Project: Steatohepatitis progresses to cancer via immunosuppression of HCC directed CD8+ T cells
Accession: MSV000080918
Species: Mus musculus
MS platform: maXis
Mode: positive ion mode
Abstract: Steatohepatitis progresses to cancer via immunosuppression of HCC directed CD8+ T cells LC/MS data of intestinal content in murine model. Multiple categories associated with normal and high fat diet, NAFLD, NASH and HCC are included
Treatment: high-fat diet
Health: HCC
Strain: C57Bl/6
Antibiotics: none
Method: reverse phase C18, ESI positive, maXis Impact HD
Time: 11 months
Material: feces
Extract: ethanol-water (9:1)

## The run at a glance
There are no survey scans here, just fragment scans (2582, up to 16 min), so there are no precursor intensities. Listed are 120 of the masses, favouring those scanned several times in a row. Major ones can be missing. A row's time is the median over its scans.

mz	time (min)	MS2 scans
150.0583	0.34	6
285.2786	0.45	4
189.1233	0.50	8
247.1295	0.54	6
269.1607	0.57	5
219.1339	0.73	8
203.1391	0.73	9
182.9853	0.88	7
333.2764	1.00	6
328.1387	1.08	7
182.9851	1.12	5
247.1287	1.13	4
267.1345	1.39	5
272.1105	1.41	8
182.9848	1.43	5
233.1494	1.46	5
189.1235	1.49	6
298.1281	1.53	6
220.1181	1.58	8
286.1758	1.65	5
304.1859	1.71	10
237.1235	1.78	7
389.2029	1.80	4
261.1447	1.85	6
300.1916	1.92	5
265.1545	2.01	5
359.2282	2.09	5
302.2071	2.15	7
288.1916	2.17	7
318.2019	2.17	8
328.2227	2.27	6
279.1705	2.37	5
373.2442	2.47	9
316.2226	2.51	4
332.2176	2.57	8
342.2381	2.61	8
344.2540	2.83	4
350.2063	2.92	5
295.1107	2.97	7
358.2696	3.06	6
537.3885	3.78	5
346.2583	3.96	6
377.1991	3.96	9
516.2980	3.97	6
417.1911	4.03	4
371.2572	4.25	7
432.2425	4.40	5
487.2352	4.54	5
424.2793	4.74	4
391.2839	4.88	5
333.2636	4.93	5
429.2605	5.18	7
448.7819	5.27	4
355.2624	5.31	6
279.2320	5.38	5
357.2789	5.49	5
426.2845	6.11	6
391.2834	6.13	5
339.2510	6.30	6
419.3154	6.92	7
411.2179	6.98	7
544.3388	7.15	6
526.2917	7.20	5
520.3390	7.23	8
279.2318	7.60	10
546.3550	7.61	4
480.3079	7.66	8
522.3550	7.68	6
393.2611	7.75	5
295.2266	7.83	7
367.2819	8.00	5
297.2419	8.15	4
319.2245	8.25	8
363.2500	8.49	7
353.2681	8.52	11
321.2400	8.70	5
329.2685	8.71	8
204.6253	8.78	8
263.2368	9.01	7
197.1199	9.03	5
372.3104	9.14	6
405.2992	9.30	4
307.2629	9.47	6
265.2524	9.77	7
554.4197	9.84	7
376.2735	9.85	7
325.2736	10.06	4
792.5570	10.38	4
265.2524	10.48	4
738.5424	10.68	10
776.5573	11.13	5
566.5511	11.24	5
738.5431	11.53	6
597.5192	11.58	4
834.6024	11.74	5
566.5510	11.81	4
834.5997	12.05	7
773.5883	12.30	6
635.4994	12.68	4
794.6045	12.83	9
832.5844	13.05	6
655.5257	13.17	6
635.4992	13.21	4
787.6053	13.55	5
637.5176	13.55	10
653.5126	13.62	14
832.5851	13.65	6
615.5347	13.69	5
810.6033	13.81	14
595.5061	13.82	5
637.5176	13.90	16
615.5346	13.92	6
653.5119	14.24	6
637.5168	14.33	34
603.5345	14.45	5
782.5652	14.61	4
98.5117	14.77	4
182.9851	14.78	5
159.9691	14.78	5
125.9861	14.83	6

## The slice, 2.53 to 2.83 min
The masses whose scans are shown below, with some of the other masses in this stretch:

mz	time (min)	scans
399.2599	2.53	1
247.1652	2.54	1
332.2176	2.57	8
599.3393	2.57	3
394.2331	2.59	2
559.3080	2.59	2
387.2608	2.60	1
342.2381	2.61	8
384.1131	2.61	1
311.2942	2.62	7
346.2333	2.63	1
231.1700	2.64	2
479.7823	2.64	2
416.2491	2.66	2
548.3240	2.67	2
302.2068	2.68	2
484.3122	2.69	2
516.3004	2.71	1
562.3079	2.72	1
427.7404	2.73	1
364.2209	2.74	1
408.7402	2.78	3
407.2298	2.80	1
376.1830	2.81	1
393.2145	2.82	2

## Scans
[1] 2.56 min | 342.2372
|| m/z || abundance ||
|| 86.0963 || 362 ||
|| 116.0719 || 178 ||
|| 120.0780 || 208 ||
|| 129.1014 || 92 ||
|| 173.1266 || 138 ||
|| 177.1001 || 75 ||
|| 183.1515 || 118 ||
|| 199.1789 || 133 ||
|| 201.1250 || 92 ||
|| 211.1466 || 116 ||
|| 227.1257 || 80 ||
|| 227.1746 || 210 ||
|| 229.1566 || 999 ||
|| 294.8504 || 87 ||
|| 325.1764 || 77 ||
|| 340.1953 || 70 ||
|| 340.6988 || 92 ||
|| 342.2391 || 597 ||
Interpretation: Likely formula C17H31N3O4 ([M+H]+, ion C17H32N3O4+). This scan alone may not settle the call. Confidence 0.92.
Assigned peaks:
- m/z 86.0963 C5H12N+
- m/z 129.1014 C6H13N2O+
- m/z 227.1746 C12H23N2O2+
- m/z 229.1566 C14H19N3+•
- m/z 342.2391 C17H32N3O4+ (precursor)

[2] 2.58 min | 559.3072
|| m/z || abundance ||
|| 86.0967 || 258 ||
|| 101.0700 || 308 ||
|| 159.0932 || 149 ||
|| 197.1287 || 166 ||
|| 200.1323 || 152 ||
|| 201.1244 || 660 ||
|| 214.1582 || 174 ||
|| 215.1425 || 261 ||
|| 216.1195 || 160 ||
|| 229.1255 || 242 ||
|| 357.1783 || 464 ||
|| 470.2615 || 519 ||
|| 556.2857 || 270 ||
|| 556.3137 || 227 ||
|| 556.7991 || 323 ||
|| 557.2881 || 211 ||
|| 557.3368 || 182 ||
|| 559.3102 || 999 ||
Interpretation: Likely formula C24H42N6O9 ([M+H]+, ion C24H43N6O9+). This scan alone may not settle the call. Confidence 0.75.
Assigned peaks:
- m/z 86.0967 C5H12N+
- m/z 101.0700 C4H9N2O+
- m/z 197.1287 C10H17N2O2+
- m/z 214.1582 C15H20N+
- m/z 215.1425 C15H19O+
- m/z 357.1783 C17H27NO7+•
- m/z 470.2615 C21H36N5O7+
- m/z 559.3102 C24H43N6O9+ (precursor)

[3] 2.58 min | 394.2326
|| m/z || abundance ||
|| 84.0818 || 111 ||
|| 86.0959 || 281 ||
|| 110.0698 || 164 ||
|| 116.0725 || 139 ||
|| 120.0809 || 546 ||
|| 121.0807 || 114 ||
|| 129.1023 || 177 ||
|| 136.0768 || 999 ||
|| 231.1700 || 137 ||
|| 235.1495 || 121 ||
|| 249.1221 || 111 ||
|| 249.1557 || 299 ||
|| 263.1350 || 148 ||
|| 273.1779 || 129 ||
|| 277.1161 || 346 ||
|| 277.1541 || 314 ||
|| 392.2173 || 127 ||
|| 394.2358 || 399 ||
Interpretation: Tentative composition C20H32N3O5+. Another ion of the same compound would help confirm this.

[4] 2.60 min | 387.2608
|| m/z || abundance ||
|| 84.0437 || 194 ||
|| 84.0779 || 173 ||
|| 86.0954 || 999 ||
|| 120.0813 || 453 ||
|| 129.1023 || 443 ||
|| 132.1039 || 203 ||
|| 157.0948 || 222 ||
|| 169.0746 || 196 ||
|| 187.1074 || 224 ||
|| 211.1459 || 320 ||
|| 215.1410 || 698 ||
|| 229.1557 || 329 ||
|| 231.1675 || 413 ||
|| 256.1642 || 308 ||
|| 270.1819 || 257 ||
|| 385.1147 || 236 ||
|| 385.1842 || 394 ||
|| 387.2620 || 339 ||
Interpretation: Low-mass fragments fit 129.1023 C6H13N2O+, 120.0813 C8H10N+, 84.0437 C4H6NO+. Possible markers: 120.0813 (phenylalanine immonium), 84.0437 (glutamate or glutamine fragment). No formula scored well. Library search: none.

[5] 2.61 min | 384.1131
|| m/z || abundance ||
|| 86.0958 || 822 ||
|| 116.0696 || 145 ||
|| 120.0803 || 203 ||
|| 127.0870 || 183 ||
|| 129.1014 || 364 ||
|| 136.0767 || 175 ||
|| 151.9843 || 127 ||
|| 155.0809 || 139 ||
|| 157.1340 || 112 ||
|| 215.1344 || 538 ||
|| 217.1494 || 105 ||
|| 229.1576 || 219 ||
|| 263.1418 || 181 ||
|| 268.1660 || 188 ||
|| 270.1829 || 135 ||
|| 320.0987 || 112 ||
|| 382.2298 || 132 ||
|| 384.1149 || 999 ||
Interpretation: Low-mass fragments fit 157.1340 C8H17N2O+, 127.0870 C6H11N2O+, 120.0803 C8H10N+, 86.0958 C5H12N+. Possible markers: 120.0803 (phenylalanine immonium), 86.0958 (leucine or isoleucine immonium). No formula scored well. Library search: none.

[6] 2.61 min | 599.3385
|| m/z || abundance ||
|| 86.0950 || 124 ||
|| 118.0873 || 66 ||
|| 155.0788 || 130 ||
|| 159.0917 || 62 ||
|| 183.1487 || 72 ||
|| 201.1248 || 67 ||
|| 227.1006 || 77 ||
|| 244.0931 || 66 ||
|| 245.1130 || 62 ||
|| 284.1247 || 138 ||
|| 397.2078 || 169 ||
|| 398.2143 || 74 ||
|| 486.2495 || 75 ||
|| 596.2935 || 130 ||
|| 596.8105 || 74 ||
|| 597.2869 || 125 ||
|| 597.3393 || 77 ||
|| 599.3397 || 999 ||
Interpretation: Likely formula C27H46N6O9 ([M+H]+, ion C27H47N6O9+). Confidence 0.92. Likely class: Polypeptides. This scan alone may not settle the call.
Assigned peaks:
- m/z 159.0917 C10H11N2+
- m/z 183.1487 C10H19N2O+
- m/z 244.0931 C9H14N3O5+
- m/z 245.1130 C10H17N2O5+
- m/z 284.1247 C12H18N3O5+
- m/z 397.2078 C18H29N4O6+
- m/z 398.2143 C15H32N3O9+
- m/z 599.3397 C27H47N6O9+ (precursor)

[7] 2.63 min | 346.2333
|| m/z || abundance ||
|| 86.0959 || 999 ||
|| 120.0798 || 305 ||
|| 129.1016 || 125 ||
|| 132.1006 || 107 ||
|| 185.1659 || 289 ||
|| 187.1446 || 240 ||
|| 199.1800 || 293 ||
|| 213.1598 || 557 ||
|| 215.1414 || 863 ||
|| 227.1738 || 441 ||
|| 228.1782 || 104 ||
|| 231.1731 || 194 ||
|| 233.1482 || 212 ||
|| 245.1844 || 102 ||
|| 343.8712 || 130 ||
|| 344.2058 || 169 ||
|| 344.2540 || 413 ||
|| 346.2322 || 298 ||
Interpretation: Likely formula C16H31N3O5 ([M+H]+, ion C16H32N3O5+). Confidence 0.96.
Assigned peaks:
- m/z 86.0959 C5H12N+
- m/z 120.0798 C8H10N+
- m/z 129.1016 C6H13N2O+
- m/z 187.1446 C9H19N2O2+
- m/z 199.1800 C11H23N2O+
- m/z 213.1598 C11H21N2O2+
- m/z 215.1414 C13H17N3+•
- m/z 231.1731 C14H21N3+•
- m/z 346.2322 C16H32N3O5+ (precursor)

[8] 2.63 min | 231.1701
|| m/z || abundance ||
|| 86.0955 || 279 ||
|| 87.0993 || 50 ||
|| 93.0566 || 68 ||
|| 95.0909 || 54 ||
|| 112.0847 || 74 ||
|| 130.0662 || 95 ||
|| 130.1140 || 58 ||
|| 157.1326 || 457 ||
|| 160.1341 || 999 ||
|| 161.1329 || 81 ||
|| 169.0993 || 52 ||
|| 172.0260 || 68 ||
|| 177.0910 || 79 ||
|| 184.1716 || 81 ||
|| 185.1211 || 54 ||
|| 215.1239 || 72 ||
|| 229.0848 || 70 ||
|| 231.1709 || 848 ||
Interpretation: Likely formula C11H22N2O3 ([M+H]+, ion C11H23N2O3+). This scan alone may not settle the call. Confidence 0.79.
Assigned peaks:
- m/z 86.0955 C5H12N+
- m/z 157.1326 C8H17N2O+
- m/z 160.1341 C8H18NO2+
- m/z 231.1709 C11H23N2O3+ (precursor)

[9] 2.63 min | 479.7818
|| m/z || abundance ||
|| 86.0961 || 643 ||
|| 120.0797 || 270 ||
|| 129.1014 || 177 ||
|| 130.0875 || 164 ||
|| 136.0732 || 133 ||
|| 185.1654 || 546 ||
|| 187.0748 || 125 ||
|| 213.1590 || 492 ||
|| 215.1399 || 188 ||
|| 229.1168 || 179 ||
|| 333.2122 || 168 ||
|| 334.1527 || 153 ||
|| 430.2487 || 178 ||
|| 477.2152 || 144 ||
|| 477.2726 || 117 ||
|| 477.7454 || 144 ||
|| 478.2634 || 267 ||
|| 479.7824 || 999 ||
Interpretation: Low-mass fragments fit 86.0961 C5H12N+. Possible markers: 86.0961 (leucine or isoleucine immonium). No formula scored well. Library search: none.

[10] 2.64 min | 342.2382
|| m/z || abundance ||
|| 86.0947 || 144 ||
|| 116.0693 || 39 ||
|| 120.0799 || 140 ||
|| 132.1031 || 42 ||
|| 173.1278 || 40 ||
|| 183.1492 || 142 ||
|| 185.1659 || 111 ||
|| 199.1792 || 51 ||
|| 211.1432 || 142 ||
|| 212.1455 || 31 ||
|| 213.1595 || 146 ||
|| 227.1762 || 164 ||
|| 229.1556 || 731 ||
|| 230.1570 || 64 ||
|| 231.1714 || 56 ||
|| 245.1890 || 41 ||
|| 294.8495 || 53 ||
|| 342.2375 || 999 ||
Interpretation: The ion is C17H32N3O4+. This scan alone may not settle the call.

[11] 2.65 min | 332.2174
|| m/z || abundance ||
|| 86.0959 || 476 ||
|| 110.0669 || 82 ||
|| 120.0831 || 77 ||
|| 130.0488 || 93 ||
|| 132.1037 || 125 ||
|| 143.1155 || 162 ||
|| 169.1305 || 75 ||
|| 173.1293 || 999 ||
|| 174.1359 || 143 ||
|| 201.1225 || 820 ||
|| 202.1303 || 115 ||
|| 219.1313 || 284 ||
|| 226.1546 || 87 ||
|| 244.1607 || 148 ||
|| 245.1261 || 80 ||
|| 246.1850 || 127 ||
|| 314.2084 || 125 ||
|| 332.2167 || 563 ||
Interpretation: Tentative composition C15H30N3O5+.

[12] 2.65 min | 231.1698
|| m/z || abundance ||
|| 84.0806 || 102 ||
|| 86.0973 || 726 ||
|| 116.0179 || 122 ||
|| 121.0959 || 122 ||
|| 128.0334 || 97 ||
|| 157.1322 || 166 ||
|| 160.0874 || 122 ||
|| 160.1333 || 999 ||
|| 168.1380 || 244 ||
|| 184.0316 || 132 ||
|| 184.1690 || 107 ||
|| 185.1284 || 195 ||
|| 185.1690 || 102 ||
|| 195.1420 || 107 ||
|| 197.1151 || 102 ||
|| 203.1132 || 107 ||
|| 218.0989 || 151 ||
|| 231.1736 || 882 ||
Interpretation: Precursor loses C2H6O to 185.1284. Low-mass fragments fit 168.1380 C10H18NO+, 160.1333 C8H18NO2+, 84.0806 C5H10N+. No formula scored well. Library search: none.

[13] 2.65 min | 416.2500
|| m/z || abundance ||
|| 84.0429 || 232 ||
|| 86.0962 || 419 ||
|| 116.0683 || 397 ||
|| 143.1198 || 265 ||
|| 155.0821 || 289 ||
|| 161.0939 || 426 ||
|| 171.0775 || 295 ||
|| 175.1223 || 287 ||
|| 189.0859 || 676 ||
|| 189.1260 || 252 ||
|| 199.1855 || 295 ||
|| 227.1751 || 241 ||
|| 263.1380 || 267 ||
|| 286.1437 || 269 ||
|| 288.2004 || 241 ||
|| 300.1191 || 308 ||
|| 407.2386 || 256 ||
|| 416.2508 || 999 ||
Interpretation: Low-mass fragments fit 86.0962 C5H12N+. Possible markers: 86.0962 (leucine or isoleucine immonium). No formula scored well. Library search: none.

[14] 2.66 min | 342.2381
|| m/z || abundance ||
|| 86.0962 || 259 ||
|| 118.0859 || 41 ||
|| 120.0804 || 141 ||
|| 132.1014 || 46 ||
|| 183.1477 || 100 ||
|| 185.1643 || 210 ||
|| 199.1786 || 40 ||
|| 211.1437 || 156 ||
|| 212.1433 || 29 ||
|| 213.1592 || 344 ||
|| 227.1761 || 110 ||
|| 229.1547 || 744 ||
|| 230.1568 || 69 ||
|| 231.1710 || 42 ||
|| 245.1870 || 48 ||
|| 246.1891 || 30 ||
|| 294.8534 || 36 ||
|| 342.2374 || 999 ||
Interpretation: Tentatively diprotin A, CCC(C)C(N)C(=O)N1CCCC1C(=O)NC(C(=O)O)C(C)CC or a related isomer (C17H31N3O4, [M+H]+). Confidence 0.61. Likely class: Carboxylic acids and derivatives.
Possible structures for C17H31N3O4 [M+H]+ (probability):
- diprotin A, CCC(C)C(N)C(=O)N1CCCC1C(=O)NC(C(=O)O)C(C)CC (0.16)
- something else (0.84)
Assigned peaks:
- m/z 86.0962 C5H12N+
- m/z 118.0859 C5H12NO2+
- m/z 120.0804 C8H10N+
- m/z 132.1014 C6H14NO2+
- m/z 185.1643 C10H21N2O+
- m/z 211.1437 C11H19N2O2+
- m/z 213.1592 C11H21N2O2+
- m/z 227.1761 C12H23N2O2+
- m/z 229.1547 C11H21N2O3+
- m/z 231.1710 C11H23N2O3+
- m/z 342.2374 C17H32N3O4+ (precursor)

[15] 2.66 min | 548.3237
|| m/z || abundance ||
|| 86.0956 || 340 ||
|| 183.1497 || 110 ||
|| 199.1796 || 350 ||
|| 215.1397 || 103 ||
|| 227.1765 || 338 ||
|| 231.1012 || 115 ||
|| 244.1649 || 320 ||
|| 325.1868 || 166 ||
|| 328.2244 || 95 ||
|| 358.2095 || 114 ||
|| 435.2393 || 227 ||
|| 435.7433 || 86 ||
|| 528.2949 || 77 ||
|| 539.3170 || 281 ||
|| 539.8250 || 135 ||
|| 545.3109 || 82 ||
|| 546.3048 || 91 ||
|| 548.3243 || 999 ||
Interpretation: No formula scored well. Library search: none.

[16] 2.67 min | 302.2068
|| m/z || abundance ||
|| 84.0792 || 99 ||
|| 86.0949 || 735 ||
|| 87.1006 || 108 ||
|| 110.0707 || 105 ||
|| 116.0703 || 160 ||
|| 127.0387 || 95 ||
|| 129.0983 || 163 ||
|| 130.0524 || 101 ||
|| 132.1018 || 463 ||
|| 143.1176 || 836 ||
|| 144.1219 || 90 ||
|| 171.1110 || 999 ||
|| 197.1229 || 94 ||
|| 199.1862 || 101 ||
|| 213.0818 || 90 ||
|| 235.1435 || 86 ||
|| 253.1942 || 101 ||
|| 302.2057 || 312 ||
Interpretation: The ion is C14H28N3O4+. This scan alone may not settle the call.

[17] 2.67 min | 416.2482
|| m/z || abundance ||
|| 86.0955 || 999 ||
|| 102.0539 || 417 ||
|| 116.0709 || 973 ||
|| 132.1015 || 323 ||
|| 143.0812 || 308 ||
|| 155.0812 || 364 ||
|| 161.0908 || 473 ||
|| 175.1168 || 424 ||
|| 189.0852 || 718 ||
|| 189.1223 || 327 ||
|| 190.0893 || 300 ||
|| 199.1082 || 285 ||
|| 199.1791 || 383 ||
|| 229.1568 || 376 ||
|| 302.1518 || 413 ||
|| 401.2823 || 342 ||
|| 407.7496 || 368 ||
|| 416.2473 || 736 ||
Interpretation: Low-mass fragments fit 155.0812 C7H11N2O2+, 143.0812 C6H11N2O2+, 132.1015 C6H14NO2+, 116.0709 C5H10NO2+. No formula scored well. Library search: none.

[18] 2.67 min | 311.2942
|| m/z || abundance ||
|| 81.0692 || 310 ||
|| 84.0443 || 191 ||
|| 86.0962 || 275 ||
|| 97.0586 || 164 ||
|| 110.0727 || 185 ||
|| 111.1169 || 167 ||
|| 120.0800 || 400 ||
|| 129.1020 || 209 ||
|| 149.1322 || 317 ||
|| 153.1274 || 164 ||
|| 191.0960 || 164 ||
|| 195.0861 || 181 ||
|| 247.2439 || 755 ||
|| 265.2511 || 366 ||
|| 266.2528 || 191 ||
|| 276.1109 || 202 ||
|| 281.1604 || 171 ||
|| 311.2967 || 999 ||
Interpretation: Low-mass fragments fit 153.1274 C10H17O+, 111.1169 C8H15+, 86.0962 C5H12N+, 84.0443 C4H6NO+, 81.0692 C6H9+. Possible markers: 86.0962 (leucine or isoleucine immonium), 84.0443 (glutamate or glutamine fragment). No formula scored well. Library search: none.

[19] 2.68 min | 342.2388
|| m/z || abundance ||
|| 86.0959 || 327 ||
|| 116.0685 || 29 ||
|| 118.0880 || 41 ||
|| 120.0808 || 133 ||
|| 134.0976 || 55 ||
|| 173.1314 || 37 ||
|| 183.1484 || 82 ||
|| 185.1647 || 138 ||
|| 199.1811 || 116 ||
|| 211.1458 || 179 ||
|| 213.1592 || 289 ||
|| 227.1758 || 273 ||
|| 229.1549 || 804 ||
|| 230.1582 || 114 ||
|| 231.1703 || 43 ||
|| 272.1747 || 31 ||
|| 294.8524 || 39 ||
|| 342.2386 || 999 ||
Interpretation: Tentatively diprotin A, CCC(C)C(N)C(=O)N1CCCC1C(=O)NC(C(=O)O)C(C)CC or a related isomer (C17H31N3O4, [M+H]+). Confidence 0.61. Likely class: Carboxylic acids and derivatives.
Possible structures for C17H31N3O4 [M+H]+ (probability):
- diprotin A, CCC(C)C(N)C(=O)N1CCCC1C(=O)NC(C(=O)O)C(C)CC (0.16)
- something else (0.84)
Assigned peaks:
- m/z 86.0959 C5H12N+
- m/z 120.0808 C8H10N+
- m/z 173.1314 C13H17+
- m/z 183.1484 C10H19N2O+
- m/z 185.1647 C10H21N2O+
- m/z 199.1811 C11H23N2O+
- m/z 213.1592 C11H21N2O2+
- m/z 227.1758 C12H23N2O2+
- m/z 229.1549 C11H21N2O3+
- m/z 231.1703 C11H23N2O3+
- m/z 342.2386 C17H32N3O4+ (precursor)

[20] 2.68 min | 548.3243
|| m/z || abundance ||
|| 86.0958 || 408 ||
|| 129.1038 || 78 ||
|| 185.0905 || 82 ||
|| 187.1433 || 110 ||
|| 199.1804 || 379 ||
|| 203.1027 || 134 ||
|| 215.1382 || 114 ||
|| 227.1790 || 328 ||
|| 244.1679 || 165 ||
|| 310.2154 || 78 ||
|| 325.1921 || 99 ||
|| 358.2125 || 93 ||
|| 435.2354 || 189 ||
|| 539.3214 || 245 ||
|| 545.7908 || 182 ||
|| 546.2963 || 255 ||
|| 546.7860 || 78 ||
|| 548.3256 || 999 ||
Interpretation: Tentative composition C27H50NO8S+. The call may need more than this one scan.

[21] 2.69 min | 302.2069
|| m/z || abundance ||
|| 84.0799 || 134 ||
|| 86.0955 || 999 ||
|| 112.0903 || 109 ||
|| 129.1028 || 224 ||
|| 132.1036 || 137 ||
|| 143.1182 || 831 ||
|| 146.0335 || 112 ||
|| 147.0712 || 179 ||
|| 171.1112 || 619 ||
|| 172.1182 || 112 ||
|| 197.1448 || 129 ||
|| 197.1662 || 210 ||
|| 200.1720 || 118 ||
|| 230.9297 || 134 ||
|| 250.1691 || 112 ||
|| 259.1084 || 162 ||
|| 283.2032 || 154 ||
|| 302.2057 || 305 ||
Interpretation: The ion is C14H28N3O4+. This scan alone may not settle the call.

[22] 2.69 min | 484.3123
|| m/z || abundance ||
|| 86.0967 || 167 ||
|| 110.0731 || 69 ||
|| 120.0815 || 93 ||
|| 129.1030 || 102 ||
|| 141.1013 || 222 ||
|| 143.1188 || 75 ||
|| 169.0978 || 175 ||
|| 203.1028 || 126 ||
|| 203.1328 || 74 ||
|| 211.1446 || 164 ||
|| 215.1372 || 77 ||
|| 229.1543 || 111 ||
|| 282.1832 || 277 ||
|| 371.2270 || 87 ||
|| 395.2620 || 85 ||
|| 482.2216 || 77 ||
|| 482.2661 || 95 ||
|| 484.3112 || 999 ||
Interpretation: Tentative composition C23H42N5O6+. Confidence 0.58.
Possible structures for C23H41N5O6 [M+H]+ (probability):
- CCC(C)C(NC(=O)C(C)NC(=O)C1CCCN1)C(=O)NC(C(=O)NC(C)C(=O)O)C(C)CC (in silico) (0.11)
- something else (0.89)
Assigned peaks:
- m/z 86.0967 C5H12N+
- m/z 120.0815 C8H10N+
- m/z 129.1030 C6H13N2O+
- m/z 141.1013 C7H13N2O+
- m/z 169.0978 C8H13N2O2+
- m/z 203.1028 C8H15N2O4+
- m/z 211.1446 C11H19N2O2+
- m/z 229.1543 C11H21N2O3+
- m/z 282.1832 C16H26O4+•
- m/z 484.3112 C23H42N5O6+ (precursor)

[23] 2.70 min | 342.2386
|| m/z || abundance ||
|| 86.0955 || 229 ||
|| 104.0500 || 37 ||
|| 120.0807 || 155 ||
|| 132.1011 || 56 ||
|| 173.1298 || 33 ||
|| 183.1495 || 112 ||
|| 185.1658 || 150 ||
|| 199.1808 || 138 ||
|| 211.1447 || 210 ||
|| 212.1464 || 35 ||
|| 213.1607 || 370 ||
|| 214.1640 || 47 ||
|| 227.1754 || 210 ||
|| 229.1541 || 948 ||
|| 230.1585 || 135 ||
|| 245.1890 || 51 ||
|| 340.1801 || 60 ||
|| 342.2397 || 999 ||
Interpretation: Tentatively diprotin A, CCC(C)C(N)C(=O)N1CCCC1C(=O)NC(C(=O)O)C(C)CC or a related isomer (C17H31N3O4, [M+H]+). Confidence 0.61. Likely class: Carboxylic acids and derivatives.
Possible structures for C17H31N3O4 [M+H]+ (probability):
- diprotin A, CCC(C)C(N)C(=O)N1CCCC1C(=O)NC(C(=O)O)C(C)CC (0.16)
- something else (0.84)
Assigned peaks:
- m/z 86.0955 C5H12N+
- m/z 120.0807 C8H10N+
- m/z 132.1011 C6H14NO2+
- m/z 183.1495 C10H19N2O+
- m/z 199.1808 C11H23N2O+
- m/z 211.1447 C11H19N2O2+
- m/z 227.1754 C12H23N2O2+
- m/z 229.1541 C11H21N2O3+
- m/z 342.2397 C17H32N3O4+ (precursor)

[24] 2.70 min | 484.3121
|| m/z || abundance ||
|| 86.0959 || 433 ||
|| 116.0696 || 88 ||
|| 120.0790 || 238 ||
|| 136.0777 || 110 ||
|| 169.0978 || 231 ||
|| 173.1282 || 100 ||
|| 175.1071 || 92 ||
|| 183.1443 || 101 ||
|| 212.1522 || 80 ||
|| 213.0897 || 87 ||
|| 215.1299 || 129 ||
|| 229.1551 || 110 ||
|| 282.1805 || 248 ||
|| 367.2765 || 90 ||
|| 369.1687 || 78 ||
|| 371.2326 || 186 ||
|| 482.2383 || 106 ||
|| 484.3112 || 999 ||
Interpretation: Likely formula C23H41N5O6 ([M+H]+, ion C23H42N5O6+). Confidence 0.85. Likely class: Polypeptides. This scan alone may not settle the call.
Assigned peaks:
- m/z 86.0959 C5H12N+
- m/z 116.0696 C5H10NO2+
- m/z 169.0978 C8H13N2O2+
- m/z 173.1282 C8H17N2O2+
- m/z 175.1071 C7H15N2O3+
- m/z 213.0897 C12H11N3O+•
- m/z 215.1299 C14H17NO+•
- m/z 229.1551 C11H21N2O3+
- m/z 282.1805 C14H24N3O3+
- m/z 371.2326 C22H31N2O3+
- m/z 484.3112 C23H42N5O6+ (precursor)

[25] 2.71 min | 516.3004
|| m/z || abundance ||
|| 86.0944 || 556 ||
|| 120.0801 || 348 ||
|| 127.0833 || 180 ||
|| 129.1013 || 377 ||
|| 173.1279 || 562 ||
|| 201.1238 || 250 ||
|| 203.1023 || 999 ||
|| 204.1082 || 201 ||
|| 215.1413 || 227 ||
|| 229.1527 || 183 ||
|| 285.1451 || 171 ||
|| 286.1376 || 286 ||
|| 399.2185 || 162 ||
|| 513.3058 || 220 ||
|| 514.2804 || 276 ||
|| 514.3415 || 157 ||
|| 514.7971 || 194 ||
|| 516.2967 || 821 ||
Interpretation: Low-mass fragments fit 120.0801 C8H10N+. Possible markers: 120.0801 (phenylalanine immonium). No formula scored well. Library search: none.

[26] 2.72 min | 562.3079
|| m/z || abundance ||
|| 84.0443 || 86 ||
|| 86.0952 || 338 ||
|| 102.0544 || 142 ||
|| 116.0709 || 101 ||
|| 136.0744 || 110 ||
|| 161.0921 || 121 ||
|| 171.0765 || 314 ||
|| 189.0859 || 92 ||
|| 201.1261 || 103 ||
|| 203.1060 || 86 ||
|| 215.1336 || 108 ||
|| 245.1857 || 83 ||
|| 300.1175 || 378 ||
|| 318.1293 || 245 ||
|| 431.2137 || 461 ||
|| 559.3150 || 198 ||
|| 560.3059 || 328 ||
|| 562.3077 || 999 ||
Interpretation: Tentative composition C24H44N5O10+. Confidence 0.80.
Assigned peaks:
- m/z 84.0443 C4H6NO+
- m/z 102.0544 C4H8NO2+
- m/z 116.0709 C5H10NO2+
- m/z 136.0744 C6H8N4+•
- m/z 161.0921 C6H13N2O3+
- m/z 171.0765 C7H11N2O3+
- m/z 189.0859 C7H13N2O4+
- m/z 201.1261 C12H15N3+•
- m/z 203.1060 C13H15O2+
- m/z 245.1857 C12H25N2O3+
- m/z 318.1293 C12H20N3O7+
- m/z 431.2137 C18H31N4O8+
- m/z 562.3077 C24H44N5O10+ (precursor)

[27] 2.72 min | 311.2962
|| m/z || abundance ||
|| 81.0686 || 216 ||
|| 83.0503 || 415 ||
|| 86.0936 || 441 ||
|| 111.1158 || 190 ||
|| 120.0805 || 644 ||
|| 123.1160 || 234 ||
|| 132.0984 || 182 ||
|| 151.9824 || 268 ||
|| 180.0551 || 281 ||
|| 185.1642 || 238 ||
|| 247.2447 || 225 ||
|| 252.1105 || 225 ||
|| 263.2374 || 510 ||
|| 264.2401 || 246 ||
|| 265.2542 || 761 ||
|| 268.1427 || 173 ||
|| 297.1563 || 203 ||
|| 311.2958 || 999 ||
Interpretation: Precursor loses C2H6O to 265.2542. No formula scored well. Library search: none.

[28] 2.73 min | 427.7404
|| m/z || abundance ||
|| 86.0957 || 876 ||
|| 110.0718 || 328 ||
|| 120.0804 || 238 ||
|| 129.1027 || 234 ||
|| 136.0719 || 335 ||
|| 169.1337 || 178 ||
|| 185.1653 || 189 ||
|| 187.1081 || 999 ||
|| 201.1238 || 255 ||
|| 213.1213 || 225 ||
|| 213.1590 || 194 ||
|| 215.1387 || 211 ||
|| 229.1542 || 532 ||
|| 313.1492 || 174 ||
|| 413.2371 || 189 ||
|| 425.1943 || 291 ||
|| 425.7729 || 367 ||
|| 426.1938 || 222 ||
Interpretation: Low-mass fragments fit 169.1337 C9H17N2O+, 129.1027 C6H13N2O+, 120.0804 C8H10N+. Possible markers: 120.0804 (phenylalanine immonium). No formula scored well. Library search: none.

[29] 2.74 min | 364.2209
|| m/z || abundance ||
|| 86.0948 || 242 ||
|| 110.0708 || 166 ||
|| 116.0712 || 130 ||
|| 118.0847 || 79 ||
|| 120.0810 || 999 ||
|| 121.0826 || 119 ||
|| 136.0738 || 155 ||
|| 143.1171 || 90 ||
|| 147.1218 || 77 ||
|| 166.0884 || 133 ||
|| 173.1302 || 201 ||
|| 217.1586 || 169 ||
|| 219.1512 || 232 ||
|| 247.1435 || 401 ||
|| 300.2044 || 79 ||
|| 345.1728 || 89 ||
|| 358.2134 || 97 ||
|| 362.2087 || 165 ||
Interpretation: Likely formula C19H29N3O4 ([M+H]+, ion C19H30N3O4+). This scan alone may not settle the call. Confidence 0.81.
Possible structures for C19H29N3O4 [M+H]+ (probability):
- Phe-Val-Val, CC(C)C(NC(=O)C(NC(=O)C(N)Cc1ccccc1)C(C)C)C(=O)O (0.20)
- something else (0.80)
Assigned peaks:
- m/z 110.0708 C5H8N3+
- m/z 116.0712 C5H10NO2+
- m/z 120.0810 C8H10N+
- m/z 143.1171 C7H15N2O+
- m/z 217.1586 C15H21O+
- m/z 247.1435 C14H19N2O2+

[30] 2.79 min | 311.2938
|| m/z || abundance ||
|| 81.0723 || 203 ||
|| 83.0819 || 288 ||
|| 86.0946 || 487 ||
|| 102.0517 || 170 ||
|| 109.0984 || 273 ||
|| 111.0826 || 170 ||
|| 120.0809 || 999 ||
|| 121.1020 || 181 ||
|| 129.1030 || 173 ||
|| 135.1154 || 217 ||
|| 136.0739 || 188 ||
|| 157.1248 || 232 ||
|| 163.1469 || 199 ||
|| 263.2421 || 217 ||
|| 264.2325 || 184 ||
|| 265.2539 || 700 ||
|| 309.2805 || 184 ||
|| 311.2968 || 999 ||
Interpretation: No formula scored well. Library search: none.

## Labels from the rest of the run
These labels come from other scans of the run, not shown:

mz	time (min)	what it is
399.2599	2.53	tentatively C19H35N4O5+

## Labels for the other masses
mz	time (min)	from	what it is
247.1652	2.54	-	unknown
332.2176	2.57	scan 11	tentatively C15H30N3O5+
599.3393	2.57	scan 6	probably C27H46N6O9 [M+H]+
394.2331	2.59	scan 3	tentatively C20H32N3O5+
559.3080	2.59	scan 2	probably C24H42N6O9 [M+H]+
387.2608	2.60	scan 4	unknown
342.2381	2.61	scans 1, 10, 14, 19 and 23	tentatively diprotin A or an isomer, C17H31N3O4 [M+H]+
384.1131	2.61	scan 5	unknown
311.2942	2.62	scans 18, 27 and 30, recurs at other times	unknown (perhaps background, or a peak's tail)
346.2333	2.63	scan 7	probably C16H31N3O5 [M+H]+
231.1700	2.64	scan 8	probably C11H22N2O3 [M+H]+
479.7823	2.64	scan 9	unknown
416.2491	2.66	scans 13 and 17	unknown
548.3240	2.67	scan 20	tentatively C27H50NO8S+
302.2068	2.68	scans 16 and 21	probably C14H28N3O4+
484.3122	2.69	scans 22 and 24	probably C23H41N5O6 [M+H]+
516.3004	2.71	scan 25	unknown
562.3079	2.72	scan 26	tentatively C24H44N5O10+
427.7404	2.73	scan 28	unknown
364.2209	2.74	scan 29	probably C19H29N3O4 [M+H]+
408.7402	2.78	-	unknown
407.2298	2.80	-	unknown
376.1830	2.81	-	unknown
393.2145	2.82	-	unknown